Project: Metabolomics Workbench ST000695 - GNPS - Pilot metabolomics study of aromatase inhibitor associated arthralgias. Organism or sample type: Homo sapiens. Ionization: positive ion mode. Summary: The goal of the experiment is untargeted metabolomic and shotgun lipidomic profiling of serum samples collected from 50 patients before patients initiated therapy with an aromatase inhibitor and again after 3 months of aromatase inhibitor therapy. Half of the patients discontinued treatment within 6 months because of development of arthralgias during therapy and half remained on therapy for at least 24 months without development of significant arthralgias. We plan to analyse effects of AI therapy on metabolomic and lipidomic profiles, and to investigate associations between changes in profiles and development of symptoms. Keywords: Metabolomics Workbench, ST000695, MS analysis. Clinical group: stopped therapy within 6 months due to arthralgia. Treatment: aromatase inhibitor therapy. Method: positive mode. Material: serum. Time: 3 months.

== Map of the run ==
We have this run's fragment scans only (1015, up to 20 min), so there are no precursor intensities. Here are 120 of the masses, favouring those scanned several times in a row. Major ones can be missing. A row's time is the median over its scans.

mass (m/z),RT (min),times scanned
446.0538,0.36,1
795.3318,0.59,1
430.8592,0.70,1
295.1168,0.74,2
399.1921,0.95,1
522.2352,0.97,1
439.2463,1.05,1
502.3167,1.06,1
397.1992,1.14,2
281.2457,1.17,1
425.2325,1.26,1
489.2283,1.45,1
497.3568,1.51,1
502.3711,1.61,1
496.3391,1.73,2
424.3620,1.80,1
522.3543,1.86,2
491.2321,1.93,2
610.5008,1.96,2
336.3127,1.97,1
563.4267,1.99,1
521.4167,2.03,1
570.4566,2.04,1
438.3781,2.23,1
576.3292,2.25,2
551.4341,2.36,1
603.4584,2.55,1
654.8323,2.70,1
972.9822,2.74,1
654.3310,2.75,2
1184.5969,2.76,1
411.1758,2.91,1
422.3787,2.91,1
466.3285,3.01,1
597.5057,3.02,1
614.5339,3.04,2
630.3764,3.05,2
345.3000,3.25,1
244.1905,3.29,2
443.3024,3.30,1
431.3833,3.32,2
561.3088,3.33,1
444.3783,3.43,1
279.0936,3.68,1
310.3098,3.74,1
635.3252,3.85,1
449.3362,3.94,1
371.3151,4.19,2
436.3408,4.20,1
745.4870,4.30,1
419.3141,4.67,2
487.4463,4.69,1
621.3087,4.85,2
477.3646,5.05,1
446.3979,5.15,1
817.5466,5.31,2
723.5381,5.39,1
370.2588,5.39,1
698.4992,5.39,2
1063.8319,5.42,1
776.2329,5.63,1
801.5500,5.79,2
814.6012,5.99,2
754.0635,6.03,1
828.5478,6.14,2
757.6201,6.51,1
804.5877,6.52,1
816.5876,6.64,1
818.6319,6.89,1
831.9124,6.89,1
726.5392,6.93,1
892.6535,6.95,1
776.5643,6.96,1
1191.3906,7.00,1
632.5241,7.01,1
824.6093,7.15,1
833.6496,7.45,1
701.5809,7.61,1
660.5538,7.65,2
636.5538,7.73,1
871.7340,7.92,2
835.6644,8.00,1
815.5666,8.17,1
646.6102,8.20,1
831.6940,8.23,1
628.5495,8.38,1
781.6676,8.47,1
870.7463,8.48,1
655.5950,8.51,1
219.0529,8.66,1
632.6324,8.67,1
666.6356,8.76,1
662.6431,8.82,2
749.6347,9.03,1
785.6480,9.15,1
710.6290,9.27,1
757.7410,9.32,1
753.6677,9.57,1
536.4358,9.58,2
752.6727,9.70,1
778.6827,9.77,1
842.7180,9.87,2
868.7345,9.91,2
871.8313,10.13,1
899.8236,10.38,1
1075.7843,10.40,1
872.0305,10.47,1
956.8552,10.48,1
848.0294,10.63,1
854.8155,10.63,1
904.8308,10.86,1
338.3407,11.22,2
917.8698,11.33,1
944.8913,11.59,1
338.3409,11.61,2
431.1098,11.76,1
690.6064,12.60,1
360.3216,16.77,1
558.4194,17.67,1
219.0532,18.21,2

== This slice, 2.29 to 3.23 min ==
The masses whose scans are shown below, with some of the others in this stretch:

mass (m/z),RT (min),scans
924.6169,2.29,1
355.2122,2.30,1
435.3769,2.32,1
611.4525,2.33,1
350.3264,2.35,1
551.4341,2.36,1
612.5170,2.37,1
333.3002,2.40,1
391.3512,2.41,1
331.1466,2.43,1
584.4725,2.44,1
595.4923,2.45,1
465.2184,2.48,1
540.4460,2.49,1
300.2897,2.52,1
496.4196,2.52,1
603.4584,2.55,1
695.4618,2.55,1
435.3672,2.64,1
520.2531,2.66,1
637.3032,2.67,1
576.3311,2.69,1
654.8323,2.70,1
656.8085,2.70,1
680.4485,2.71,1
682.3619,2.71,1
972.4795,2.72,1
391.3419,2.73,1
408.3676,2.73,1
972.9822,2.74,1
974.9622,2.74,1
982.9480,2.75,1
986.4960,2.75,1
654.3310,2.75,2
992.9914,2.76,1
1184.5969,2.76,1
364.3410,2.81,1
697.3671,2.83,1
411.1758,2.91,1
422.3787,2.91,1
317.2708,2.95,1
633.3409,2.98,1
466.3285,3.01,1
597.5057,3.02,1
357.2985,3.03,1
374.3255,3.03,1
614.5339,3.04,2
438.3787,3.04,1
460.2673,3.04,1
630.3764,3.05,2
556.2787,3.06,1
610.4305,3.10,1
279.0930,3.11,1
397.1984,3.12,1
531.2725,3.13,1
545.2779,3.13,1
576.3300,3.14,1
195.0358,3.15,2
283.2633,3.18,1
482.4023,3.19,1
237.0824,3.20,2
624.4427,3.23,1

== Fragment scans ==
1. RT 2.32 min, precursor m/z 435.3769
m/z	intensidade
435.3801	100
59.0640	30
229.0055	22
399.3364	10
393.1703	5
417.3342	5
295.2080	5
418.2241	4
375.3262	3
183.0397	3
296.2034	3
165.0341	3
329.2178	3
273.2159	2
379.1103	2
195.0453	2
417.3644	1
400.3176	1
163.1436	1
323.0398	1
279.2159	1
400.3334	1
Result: Composition C23H51N2O5+; not identified further. Another ion of the same compound would help confirm this.

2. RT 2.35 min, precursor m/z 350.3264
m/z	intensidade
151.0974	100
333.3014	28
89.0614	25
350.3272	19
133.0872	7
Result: [M+NH4]+ of C19H40O4; a weak lead is 2-[2-(2-tridecoxyethoxy)ethoxy]ethanol, CCCCCCCCCCCCCOCCOCCOCCO or something close to it. Confidence 0.51. Likely class: Organooxygen compounds.
Annotated peaks: 151.0974 C6H15O4+; 333.3014 C19H41O4+ (NH3 lost); 350.3272 C19H44NO4+ (precursor)

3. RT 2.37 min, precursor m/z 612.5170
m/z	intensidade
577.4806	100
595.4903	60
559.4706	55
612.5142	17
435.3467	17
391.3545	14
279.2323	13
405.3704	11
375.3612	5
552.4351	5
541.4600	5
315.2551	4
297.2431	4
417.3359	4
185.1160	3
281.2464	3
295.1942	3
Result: Likely formula C36H66O6 ([M+NH4]+, ion C36H70NO6+). Confidence 0.86.
Annotated peaks: 279.2323 C18H31O2+; 315.2551 C18H35O4+; 375.3612 C26H47O+; 405.3704 C27H49O2+; 541.4600 C36H61O3+; 559.4706 C36H63O4+ (2 H2O + NH3 lost); 577.4806 C36H65O5+ (H2O + NH3 lost); 595.4903 C36H67O6+ (NH3 lost); 612.5142 C36H70NO6+ (precursor)

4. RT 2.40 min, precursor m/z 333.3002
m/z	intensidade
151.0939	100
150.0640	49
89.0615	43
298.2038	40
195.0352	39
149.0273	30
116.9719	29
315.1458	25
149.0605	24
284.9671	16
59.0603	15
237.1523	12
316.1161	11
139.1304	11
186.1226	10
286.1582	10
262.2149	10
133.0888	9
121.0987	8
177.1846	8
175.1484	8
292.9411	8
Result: Appears at about the same time as scan 2, and together they fit one molecule, C19H40O4, as [M+NH4]+ there and [M+H]+ here. That would make the ion C19H41O4+.

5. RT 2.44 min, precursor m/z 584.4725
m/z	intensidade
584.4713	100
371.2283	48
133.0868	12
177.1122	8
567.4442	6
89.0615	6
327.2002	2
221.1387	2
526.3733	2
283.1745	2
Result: [M+NH4]+ of C30H62O9; a weak lead is CCCCCCCCCCCCCCOCCOCCOCCOCCOCCOCCOCCOCCO or something close to it. Confidence 0.51.
Annotated peaks: 133.0868 C6H13O3+; 177.1122 C8H17O4+; 221.1387 C10H21O5+; 327.2002 C14H31O8+; 371.2283 C16H35O9+; 567.4442 C30H63O9+ (NH3 lost); 584.4713 C30H66NO9+ (precursor)
Ranked candidates for C30H62O9 [M+NH4]+: 0.39 CCCCCCCCCCCCCCOCCOCCOCCOCCOCCOCCOCCOCCO; 0.05 CCCCCCCCCCCCC(C)OCCOCCOCCOCCOCCOCCOCCOCCO (in silico); 0.56 something else

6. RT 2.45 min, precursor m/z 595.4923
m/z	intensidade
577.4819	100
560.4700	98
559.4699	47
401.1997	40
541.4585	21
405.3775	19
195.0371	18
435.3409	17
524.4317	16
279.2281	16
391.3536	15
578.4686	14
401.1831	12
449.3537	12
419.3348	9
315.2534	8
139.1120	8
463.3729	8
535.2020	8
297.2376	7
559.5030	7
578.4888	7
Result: Comes out with scan 3, and together they fit one molecule, C36H66O6, as [M+NH4]+ there and [M+H]+ here. Going by this scan only: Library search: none. Formula: undetermined. Losses from the precursor: NH3 to 578.4686, H2O to 577.4819.

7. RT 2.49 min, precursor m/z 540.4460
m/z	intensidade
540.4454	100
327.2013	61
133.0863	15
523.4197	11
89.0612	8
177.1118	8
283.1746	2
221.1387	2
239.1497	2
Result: Likely formula C28H58O8 ([M+NH4]+, ion C28H62NO8+). Confidence 0.87.
Annotated peaks: 327.2013 C14H31O8+; 523.4197 C28H59O8+ (NH3 lost); 540.4454 C28H62NO8+ (precursor)
Ranked candidates for C28H58O8 [M+NH4]+: 0.26 CCCCCCCCCCCCCCOCCOCCOCCOCCOCCOCCOCCO; 0.06 CCCCCCCCCCCCC(C)OCCOCCOCCOCCOCCOCCOCCO (in silico); 0.68 something else

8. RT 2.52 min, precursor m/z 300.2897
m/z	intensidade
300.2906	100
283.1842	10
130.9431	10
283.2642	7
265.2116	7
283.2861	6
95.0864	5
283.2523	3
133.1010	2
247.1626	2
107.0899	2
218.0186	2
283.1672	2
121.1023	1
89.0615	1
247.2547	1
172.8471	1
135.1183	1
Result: Likely formula C18H37NO2 ([M+H]+, ion C18H38NO2+).

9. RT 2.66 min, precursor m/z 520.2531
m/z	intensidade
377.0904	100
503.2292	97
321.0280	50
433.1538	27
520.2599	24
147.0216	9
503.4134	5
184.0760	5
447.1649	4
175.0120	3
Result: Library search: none. Candidate ion formulas, none certain: C22H45NNaO7P2+ 0.14. Losses from the precursor: NH3 to 503.2292.

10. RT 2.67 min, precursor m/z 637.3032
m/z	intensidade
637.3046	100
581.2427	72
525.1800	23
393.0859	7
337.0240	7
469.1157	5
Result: Best ion formula, uncertain: C33H51O8P2+. Another ion of the same compound would help confirm this. Confidence 0.76.
Annotated peaks: 337.0240 C11H15O8P2+; 393.0859 C15H23O8P2+; 469.1157 C21H27O8P2+; 525.1800 C25H35O8P2+; 581.2427 C29H43O8P2+ (C4H8 lost); 637.3046 C33H51O8P2+ (precursor)

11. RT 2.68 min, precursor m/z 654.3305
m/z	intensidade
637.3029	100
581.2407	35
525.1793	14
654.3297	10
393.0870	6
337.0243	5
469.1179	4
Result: [M+NH4]+ of C33H50O8P2; best candidate, uncertain: CC(C)(C)c1ccc(OP2(=O)OCC3(CO2)COP(=O)(Oc2ccc(C(C)(C)C)cc2C(C)(C)C)OC3)c(C(C)(C)C)c1. Confidence 0.63.
Annotated peaks: 393.0870 C15H23O8P2+; 525.1793 C25H35O8P2+; 581.2407 C29H43O8P2+ (C4H11N lost); 637.3029 C33H51O8P2+ (NH3 lost); 654.3297 C33H54NO8P2+ (precursor)
Ranked candidates for C33H50O8P2 [M+NH4]+: 0.63 CC(C)(C)c1ccc(OP2(=O)OCC3(CO2)COP(=O)(Oc2ccc(C(C)(C)C)cc2C(C)(C)C)OC3)c(C(C)(C)C)c1; 0.37 something else

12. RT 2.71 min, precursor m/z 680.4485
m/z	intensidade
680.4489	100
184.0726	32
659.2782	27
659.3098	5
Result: Likely the lipid PS 28:0 (C34H66NO10P, [M+H]+). Confidence 0.81.
Annotated peaks: 184.0726 C5H15NO4P+; 680.4489 C34H67NO10P+ (precursor)

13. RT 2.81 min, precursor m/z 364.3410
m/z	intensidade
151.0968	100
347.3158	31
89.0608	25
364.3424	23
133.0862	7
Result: [M+NH4]+ of C20H42O4; probably 2-[2-(2-tetradecoxyethoxy)ethoxy]ethanol, CCCCCCCCCCCCCCOCCOCCOCCO or a near isomer. Confidence 0.72. Likely class: Organooxygen compounds.
Annotated peaks: 151.0968 C6H15O4+; 347.3158 C20H43O4+ (NH3 lost); 364.3424 C20H46NO4+ (precursor)

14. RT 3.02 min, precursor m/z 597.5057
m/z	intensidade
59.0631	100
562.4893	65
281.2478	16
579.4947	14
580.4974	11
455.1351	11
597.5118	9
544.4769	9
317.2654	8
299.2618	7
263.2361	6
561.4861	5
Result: Best ion formula, uncertain: C36H69O6+. Another ion of the same compound would help confirm this.

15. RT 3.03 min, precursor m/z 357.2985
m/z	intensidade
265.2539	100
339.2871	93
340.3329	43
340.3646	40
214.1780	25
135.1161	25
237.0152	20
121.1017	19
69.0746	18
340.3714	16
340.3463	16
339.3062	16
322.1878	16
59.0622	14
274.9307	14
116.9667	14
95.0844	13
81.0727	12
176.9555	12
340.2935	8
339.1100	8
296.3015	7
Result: Likely formula C21H40O4 ([M+H]+, ion C21H41O4+).

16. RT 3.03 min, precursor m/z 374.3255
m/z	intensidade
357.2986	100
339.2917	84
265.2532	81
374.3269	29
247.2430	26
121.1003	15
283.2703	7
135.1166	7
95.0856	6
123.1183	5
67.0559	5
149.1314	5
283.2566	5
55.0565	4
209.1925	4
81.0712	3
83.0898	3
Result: Elutes with scan 15, and together they fit one molecule, C21H40O4, as [M+H]+ there and [M+NH4]+ here. Likely the lipid MG 18:1 (C21H40O4, [M+NH4]+). Confidence 0.90.
Annotated peaks: 95.0856 C7H11+; 121.1003 C9H13+; 135.1166 C10H15+; 247.2430 C18H31+; 265.2532 C18H33O+; 339.2917 C21H39O3+ (H2O + NH3 lost); 357.2986 C21H41O4+ (NH3 lost); 374.3269 C21H44NO4+ (precursor)

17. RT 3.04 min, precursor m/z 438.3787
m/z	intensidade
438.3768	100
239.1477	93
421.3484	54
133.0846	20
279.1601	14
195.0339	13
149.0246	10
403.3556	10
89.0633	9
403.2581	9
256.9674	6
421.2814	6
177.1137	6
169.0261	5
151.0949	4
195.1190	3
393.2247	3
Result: Composition C23H52NO6+; not identified further. This scan alone may not settle the call.

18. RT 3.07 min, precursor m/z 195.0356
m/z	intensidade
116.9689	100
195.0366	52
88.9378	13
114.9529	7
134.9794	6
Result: Likely inorganic or metal-containing ion. Confidence 0.80.

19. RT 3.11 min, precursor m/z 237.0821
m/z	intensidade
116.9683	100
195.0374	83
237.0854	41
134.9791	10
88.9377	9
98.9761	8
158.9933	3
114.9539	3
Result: Likely inorganic or metal-containing ion. Confidence 0.93.

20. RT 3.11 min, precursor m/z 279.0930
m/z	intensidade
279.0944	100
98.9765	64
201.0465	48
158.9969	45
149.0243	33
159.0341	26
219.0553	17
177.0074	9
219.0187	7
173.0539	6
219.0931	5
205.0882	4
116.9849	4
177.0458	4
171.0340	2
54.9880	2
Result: Composition C18H16OP+; not identified further. Some main peaks are unassigned, so the spectrum may be mixed.

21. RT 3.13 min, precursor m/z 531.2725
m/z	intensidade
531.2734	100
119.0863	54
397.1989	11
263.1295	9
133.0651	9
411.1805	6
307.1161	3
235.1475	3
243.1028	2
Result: Best ion formula, uncertain: C33H39O6+. Another ion of the same compound would help confirm this. Confidence 0.78.
Annotated peaks: 119.0863 C9H11+; 133.0651 C9H9O+; 235.1475 C18H19+; 263.1295 C15H19O4+; 307.1161 C16H19O6+; 397.1989 C24H29O5+; 411.1805 C24H27O6+; 531.2734 C33H39O6+ (precursor)

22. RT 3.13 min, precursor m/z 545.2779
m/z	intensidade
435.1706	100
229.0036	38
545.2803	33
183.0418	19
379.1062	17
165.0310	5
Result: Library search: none. Candidate ion formulas, none certain: C27H47O7P2+ 0.87. Top candidate: [M+H]+ of C27H46O7P2. Under C27H47O7P2+: fragments: 435.1706 C19H33O7P2+, 379.1062 C15H25O7P2+, 165.0310 C5H10O4P+.

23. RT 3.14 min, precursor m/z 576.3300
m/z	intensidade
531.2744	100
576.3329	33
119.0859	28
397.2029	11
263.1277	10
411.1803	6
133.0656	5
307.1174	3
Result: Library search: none. Candidate ion formulas, none certain: C35H46NO6+ 0.44; C28H51NO9P+ 0.15. Losses from the precursor: C2H7N to 531.2744. By mass alone: 119.0859 C9H11+.

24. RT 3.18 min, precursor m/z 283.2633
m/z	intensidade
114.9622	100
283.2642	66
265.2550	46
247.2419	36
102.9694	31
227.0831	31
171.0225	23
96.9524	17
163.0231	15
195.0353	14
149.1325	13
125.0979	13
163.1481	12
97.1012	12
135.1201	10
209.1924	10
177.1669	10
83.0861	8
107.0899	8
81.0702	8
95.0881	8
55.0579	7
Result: Composition C18H35O2+; not identified further. Some main peaks are unassigned, so the spectrum may be mixed.

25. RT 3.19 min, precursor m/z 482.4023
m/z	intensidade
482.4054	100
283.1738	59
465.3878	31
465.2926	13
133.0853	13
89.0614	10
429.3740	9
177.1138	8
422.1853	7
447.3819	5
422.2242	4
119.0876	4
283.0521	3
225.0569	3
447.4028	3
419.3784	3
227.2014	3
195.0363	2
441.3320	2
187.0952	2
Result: Likely formula C25H52O7 ([M+NH4]+, ion C25H56NO7+). This scan alone may not settle the call. Confidence 0.89.
Annotated peaks: 227.2014 C14H27O2+; 283.1738 C12H27O7+; 482.4054 C25H56NO7+ (precursor)
Ranked candidates for C25H52O7 [M+NH4]+: 0.21 CCCCCCCCCCCCCOCCOCCOCCOCCOCCOCCO; 0.07 CCCCCCCCCCCC(C)OCCOCCOCCOCCOCCOCCO (in silico); 0.72 something else

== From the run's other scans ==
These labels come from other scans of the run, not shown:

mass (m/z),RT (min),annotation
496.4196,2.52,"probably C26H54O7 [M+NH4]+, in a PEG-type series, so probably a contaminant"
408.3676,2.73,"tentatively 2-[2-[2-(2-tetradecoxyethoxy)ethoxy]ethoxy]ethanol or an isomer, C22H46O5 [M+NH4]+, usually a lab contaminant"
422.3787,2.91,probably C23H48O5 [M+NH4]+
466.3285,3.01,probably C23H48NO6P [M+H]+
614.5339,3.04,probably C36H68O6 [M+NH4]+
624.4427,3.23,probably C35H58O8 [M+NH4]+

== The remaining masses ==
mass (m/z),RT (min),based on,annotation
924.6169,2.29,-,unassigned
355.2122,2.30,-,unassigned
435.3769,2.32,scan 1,probably C23H51N2O5+
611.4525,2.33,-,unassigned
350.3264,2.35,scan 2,"tentatively 2-[2-(2-tridecoxyethoxy)ethoxy]ethanol or an isomer, C19H40O4 [M+NH4]+, usually a lab contaminant"
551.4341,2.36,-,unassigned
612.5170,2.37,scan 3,probably C36H66O6 [M+NH4]+
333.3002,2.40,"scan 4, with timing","probably [M+H]+ of the molecule that gives 350.3264 (tentatively 2-[2-(2-tridecoxyethoxy)ethoxy]ethanol or an isomer), usually a lab contaminant"
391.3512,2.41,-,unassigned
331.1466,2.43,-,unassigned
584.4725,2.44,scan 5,"tentatively CCCCCCCCCCCCCCOCCOCCOCCOCCOCCOCCOCCOCCO or an isomer, C30H62O9 [M+NH4]+, usually a lab contaminant"
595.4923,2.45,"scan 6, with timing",probably [M+H]+ of the molecule that gives 612.5170 (C36H66O6)
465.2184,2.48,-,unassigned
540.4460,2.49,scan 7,"probably C28H58O8 [M+NH4]+, in a PEG-type series, so probably a contaminant"
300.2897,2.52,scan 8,probably C18H37NO2 [M+H]+
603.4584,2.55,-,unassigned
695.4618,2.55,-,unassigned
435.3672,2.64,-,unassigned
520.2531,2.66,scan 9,unassigned
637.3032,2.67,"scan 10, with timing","probably [M+H]+ of the molecule that gives 654.3310 (C33H50O8P2), usually a lab contaminant"
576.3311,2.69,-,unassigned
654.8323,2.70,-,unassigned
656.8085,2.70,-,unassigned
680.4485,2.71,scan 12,"likely PS 28:0, C34H66NO10P [M+H]+"
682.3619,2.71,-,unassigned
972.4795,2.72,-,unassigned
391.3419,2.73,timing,"probably [M+H]+ of the molecule that gives 408.3676 (C22H46O5), usually a lab contaminant"
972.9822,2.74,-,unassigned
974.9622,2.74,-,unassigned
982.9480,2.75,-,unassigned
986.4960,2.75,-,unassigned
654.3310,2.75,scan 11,"tentatively CC(C)(C)c1ccc(OP2(=O)OCC3(CO2)COP(=O)(Oc2ccc(C(C)(C)C)cc2C(C)(C)C)OC3)c(C(C)(C)C)c1, C33H50O8P2 [M+NH4]+, usually a lab contaminant"
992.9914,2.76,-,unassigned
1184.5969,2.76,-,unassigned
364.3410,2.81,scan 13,"likely 2-[2-(2-tetradecoxyethoxy)ethoxy]ethanol or an isomer, C20H42O4 [M+NH4]+, usually a lab contaminant"
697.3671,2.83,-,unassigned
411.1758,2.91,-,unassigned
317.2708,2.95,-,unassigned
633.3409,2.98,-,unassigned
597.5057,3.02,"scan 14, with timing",probably [M+H]+ of the molecule that gives 614.5339 (C36H68O6)
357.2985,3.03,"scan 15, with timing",probably [M+H]+ of the molecule that gives 374.3255 (likely MG 18:1)
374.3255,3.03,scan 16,"likely MG 18:1, C21H40O4 [M+NH4]+"
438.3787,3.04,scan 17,probably C23H52NO6+
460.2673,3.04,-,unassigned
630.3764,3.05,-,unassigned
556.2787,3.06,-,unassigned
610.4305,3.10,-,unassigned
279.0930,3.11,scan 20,probably C18H16OP+ (the spectrum may be mixed)
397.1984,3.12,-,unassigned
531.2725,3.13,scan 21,tentatively C33H39O6+
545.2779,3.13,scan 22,unassigned
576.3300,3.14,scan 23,unassigned
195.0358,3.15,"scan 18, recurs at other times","probably an inorganic or metal-containing ion (perhaps background, or a peak's tail)"
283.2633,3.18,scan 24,probably C18H35O2+ (the spectrum may be mixed)
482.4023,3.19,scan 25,probably C25H52O7 [M+NH4]+
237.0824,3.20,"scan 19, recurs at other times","probably an inorganic or metal-containing ion (perhaps background, or a peak's tail)"

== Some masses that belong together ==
- At 2.35 min, 2 masses probably come from one molecule, tentatively 2-[2-(2-tridecoxyethoxy)ethoxy]ethanol or an isomer (C19H40O4), usually a lab contaminant: 350.3264 [M+NH4]+ and 333.3002 [M+H]+.
- At 2.37 min, 2 masses probably come from one molecule, C36H66O6: 612.5170 [M+NH4]+ and 595.4923 [M+H]+.
- At 2.73 min, 2 masses probably come from one molecule, tentatively 2-[2-[2-(2-tetradecoxyethoxy)ethoxy]ethoxy]ethanol or an isomer (C22H46O5), usually a lab contaminant: 408.3676 [M+NH4]+ and 391.3419 [M+H]+.
- At 2.75 min, 2 masses probably come from one molecule, tentatively CC(C)(C)c1ccc(OP2(=O)OCC3(CO2)COP(=O)(Oc2ccc(C(C)(C)C)cc2C(C)(C)C)OC3)c(C(C)(C)C)c1 (C33H50O8P2), usually a lab contaminant: 654.3310 [M+NH4]+ and 637.3032 [M+H]+.
- At 3.03 min, 2 masses probably come from one molecule, likely MG 18:1 (C21H40O4): 374.3255 [M+NH4]+ and 357.2985 [M+H]+.
- At 3.04 min, 2 masses probably come from one molecule, C36H68O6: 614.5339 [M+NH4]+ and 597.5057 [M+H]+.